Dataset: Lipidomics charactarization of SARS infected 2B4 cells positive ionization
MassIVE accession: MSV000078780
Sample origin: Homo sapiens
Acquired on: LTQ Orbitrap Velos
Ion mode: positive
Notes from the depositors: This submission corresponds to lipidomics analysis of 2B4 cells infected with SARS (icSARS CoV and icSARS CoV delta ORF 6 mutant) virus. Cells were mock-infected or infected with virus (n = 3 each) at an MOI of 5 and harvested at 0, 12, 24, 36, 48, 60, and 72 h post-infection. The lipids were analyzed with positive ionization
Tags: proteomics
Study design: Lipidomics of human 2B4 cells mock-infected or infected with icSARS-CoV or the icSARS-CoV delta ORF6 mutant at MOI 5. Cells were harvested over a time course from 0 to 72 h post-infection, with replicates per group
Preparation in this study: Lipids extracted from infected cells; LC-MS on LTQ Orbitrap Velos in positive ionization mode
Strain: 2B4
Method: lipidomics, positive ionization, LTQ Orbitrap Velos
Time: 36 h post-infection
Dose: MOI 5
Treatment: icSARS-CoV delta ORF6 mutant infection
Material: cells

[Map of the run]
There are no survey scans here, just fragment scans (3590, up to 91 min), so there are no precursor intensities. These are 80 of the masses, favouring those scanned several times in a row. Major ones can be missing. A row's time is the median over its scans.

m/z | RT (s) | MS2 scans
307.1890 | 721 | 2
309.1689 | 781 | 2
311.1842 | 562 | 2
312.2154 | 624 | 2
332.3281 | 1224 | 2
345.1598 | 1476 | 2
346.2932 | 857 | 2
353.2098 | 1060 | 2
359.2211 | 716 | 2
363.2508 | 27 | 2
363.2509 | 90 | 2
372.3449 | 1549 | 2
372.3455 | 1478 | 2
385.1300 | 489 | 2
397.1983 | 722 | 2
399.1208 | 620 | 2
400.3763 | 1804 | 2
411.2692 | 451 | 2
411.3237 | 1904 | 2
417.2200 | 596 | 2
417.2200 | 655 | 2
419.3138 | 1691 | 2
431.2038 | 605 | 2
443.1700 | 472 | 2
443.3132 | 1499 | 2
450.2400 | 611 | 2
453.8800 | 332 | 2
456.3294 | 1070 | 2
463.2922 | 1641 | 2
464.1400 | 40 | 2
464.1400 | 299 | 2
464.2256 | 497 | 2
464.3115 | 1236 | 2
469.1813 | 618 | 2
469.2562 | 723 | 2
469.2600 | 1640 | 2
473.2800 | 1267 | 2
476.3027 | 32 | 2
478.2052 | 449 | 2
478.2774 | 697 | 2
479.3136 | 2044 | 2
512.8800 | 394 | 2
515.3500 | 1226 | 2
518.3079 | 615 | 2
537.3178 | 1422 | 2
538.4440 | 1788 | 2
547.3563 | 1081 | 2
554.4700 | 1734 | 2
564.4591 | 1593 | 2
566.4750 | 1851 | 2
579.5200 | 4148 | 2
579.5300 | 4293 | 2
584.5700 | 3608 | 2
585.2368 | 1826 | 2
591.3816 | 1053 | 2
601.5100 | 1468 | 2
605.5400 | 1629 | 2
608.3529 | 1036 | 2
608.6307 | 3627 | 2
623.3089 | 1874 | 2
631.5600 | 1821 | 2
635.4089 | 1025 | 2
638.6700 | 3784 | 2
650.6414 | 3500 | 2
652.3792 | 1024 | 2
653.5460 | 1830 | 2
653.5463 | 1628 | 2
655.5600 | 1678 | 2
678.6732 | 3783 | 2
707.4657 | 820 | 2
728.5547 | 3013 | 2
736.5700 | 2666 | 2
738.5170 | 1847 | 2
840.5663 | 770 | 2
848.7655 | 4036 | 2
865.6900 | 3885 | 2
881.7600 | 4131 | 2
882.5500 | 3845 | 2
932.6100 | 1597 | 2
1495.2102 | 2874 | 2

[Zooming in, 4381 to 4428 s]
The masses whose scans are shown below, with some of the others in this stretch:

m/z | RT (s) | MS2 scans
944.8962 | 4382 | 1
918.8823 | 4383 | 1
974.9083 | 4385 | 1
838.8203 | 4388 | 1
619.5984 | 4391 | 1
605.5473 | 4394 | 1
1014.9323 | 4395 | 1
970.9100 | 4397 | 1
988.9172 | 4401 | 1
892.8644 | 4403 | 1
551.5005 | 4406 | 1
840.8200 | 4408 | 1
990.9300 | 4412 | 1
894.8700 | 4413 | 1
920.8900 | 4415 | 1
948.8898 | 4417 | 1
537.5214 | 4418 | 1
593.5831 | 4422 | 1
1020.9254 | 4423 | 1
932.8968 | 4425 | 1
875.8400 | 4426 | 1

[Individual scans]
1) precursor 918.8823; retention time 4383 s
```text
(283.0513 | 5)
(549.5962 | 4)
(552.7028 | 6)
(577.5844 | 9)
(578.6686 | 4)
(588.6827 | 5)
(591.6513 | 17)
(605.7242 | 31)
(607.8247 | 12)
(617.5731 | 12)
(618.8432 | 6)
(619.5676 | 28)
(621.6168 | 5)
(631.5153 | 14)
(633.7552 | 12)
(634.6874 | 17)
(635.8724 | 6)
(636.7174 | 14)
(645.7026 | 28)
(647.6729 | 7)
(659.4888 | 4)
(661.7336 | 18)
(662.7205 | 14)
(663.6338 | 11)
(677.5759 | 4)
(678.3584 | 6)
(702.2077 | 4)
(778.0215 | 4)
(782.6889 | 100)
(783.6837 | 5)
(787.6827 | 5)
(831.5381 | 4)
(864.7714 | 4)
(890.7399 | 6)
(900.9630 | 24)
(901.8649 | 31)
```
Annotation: Ion formula probably C59H116NO5+. This scan alone may not settle the call.

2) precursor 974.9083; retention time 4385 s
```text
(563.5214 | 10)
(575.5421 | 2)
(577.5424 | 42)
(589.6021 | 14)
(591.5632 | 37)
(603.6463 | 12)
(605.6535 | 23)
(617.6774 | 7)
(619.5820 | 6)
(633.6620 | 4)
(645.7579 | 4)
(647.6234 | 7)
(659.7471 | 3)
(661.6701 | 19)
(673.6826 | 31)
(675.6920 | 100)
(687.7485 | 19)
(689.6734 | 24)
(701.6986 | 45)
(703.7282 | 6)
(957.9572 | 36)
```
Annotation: Ion formula C62H120NO6+; adduct and structure open. This scan alone may not settle the call.

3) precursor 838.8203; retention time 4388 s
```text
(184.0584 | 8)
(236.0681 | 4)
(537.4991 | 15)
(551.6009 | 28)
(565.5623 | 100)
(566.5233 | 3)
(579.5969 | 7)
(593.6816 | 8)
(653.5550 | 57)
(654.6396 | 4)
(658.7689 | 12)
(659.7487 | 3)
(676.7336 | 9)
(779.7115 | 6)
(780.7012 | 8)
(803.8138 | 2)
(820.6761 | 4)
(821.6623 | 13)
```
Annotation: Ion formula probably C53H108NO5+. This scan alone may not settle the call.

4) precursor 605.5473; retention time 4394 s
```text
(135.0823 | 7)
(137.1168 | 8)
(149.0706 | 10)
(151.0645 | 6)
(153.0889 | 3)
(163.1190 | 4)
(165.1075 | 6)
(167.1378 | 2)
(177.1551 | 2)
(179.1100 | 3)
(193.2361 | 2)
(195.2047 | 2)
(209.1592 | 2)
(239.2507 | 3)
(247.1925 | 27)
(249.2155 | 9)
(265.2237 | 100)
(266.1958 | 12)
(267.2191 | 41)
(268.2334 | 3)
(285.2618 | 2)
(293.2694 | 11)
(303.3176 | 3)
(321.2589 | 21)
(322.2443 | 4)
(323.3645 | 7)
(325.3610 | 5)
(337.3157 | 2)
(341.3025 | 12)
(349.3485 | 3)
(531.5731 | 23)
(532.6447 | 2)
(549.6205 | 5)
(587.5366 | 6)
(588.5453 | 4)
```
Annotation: Ion formula probably C39H73O4+.

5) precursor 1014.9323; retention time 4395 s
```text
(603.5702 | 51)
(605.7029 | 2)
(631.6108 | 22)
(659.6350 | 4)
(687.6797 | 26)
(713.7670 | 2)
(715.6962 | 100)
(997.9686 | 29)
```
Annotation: Ion formula probably C65H124NO6+. This scan alone may not settle the call.

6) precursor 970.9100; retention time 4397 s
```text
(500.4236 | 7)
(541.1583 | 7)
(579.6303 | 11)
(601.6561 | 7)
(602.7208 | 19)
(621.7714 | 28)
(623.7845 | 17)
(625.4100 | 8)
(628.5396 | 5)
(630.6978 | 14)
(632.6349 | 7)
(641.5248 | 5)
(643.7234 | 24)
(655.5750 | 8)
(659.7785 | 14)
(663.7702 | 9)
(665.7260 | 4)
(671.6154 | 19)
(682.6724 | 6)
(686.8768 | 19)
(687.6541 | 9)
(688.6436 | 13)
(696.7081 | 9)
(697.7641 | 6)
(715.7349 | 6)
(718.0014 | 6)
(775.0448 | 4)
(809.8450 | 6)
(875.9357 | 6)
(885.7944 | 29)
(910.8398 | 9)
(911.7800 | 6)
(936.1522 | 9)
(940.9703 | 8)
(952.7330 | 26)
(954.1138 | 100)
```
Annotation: Ion formula probably C63H120NO5+. This scan alone may not settle the call.

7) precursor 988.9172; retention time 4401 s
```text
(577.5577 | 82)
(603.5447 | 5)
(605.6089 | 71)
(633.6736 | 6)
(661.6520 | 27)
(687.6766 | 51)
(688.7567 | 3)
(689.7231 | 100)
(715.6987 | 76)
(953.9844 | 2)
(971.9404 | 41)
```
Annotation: Ion formula probably C63H122NO6+. This scan alone may not settle the call.

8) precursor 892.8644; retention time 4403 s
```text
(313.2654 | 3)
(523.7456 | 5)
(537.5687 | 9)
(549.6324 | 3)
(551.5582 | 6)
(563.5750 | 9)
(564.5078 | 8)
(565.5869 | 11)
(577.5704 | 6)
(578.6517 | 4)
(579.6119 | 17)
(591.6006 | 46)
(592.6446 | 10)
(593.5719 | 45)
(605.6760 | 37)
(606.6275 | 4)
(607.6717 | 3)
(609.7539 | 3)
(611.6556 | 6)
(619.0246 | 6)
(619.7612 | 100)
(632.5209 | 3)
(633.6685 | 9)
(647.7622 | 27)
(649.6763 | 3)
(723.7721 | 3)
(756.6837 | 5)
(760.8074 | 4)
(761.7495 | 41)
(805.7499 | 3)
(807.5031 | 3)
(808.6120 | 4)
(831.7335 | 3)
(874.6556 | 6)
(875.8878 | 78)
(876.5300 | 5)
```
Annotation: Ion formula probably C57H114NO5+.

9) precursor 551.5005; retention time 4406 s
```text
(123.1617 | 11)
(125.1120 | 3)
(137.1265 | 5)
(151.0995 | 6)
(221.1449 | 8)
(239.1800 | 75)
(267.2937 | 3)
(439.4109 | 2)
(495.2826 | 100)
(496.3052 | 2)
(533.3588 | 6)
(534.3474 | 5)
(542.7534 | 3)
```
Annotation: Ion formula probably C35H67O4+. This scan alone may not settle the call.

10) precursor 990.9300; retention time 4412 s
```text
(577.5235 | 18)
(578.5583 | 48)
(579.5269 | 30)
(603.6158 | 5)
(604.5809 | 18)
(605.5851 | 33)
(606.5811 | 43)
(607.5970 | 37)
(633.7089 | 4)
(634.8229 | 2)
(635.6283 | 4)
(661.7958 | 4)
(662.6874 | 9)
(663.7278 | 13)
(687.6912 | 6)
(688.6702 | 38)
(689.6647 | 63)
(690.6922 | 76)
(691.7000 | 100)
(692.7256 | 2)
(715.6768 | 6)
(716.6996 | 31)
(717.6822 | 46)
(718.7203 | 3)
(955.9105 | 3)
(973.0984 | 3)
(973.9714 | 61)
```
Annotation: Ion formula C63H122NO6+; adduct and structure open. The selected precursor is its M+2 isotope peak.

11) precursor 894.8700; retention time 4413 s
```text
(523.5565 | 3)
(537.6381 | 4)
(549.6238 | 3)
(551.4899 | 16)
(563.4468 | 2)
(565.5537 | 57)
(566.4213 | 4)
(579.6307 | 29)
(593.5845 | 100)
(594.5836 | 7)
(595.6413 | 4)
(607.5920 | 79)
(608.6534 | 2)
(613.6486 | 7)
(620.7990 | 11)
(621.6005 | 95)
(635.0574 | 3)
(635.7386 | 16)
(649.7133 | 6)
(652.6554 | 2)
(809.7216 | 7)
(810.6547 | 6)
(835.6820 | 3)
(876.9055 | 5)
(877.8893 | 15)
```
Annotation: Ion formula probably C57H114NO5+. The selected precursor is its M+2 isotope peak. Estimated probability 0.55.

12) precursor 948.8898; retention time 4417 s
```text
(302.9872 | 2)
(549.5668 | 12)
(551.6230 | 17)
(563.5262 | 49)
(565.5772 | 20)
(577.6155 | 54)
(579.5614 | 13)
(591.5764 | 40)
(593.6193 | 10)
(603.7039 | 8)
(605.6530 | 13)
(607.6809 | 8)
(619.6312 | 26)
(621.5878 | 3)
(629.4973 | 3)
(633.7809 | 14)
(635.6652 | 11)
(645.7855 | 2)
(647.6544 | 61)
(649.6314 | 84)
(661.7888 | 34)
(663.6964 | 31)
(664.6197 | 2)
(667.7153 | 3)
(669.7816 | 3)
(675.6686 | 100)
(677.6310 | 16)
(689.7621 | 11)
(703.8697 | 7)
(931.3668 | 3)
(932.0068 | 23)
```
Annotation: Ion formula C60H118NO6+; adduct and structure open.

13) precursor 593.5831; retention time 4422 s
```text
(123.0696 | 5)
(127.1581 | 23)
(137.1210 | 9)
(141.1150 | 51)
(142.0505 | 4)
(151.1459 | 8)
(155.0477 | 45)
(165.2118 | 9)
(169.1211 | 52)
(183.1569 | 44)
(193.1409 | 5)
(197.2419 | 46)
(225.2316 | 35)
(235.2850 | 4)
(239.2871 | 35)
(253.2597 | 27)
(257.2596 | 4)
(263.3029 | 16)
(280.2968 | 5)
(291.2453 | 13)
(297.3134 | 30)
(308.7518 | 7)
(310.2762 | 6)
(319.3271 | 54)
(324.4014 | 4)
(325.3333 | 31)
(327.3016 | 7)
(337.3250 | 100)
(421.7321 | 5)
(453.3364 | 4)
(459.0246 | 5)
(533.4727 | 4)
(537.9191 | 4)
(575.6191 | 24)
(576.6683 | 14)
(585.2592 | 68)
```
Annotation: Ion formula probably C39H77O3+. This scan alone may not settle the call. Some main peaks are unassigned, so the spectrum may be mixed.

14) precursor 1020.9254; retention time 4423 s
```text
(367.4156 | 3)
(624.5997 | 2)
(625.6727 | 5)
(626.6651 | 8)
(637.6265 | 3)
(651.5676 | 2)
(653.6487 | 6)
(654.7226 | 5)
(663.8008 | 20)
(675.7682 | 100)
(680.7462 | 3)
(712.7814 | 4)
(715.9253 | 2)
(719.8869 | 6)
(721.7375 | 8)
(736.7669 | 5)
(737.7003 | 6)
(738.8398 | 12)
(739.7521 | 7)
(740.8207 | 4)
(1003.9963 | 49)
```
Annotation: Ion formula probably C67H122NO5+. This ion alone may not settle the call.

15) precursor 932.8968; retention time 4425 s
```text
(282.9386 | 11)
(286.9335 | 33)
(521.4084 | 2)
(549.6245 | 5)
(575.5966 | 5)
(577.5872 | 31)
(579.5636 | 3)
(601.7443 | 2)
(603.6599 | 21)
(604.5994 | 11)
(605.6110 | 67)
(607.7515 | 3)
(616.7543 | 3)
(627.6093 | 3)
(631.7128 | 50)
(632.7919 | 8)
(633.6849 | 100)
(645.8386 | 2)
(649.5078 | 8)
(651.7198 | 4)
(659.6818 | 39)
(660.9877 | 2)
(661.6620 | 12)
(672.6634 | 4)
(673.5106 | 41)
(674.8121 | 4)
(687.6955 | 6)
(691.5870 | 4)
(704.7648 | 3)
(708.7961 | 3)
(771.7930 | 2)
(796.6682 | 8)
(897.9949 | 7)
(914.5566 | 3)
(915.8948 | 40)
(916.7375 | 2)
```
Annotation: Ion C60H118NO5+, likely [M+H]+ of C60H117NO5; structure open.

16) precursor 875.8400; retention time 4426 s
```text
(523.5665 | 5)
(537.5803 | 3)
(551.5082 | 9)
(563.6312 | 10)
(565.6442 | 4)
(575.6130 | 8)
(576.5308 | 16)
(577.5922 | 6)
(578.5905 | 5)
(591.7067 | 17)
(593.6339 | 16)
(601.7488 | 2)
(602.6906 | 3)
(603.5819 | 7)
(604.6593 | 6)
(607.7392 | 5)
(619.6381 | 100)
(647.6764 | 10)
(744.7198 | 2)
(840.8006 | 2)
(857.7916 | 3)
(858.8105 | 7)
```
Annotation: Ion formula probably C57H111O5+.
Peak assignments:
- 619.6381 C42H83O2+

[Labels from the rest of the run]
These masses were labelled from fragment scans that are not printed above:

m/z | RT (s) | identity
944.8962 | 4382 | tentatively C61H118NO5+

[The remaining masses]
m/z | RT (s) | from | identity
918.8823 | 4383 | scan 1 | tentatively C59H116NO5+
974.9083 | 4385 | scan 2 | probably C62H120NO6+
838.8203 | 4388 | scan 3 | tentatively C53H108NO5+
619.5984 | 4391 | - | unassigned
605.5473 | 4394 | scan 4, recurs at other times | tentatively C39H73O4+ (perhaps background, or a peak's tail)
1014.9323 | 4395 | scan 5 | tentatively C65H124NO6+
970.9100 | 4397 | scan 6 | tentatively C63H120NO5+
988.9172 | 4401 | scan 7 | tentatively C63H122NO6+
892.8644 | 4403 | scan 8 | tentatively C57H114NO5+
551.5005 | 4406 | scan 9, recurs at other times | tentatively C35H67O4+ (perhaps background, or a peak's tail)
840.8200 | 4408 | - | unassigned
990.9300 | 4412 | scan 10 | perhaps an isotope peak of C63H122NO6+
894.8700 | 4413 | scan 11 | perhaps an isotope peak of C57H114NO5+
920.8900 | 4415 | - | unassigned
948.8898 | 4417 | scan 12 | probably C60H118NO6+
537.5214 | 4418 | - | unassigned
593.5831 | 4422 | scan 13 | tentatively C39H77O3+ (the spectrum may be mixed)
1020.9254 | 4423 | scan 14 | tentatively C67H122NO5+
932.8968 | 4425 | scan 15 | probably C60H117NO5 [M+H]+
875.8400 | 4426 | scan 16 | tentatively C57H111O5+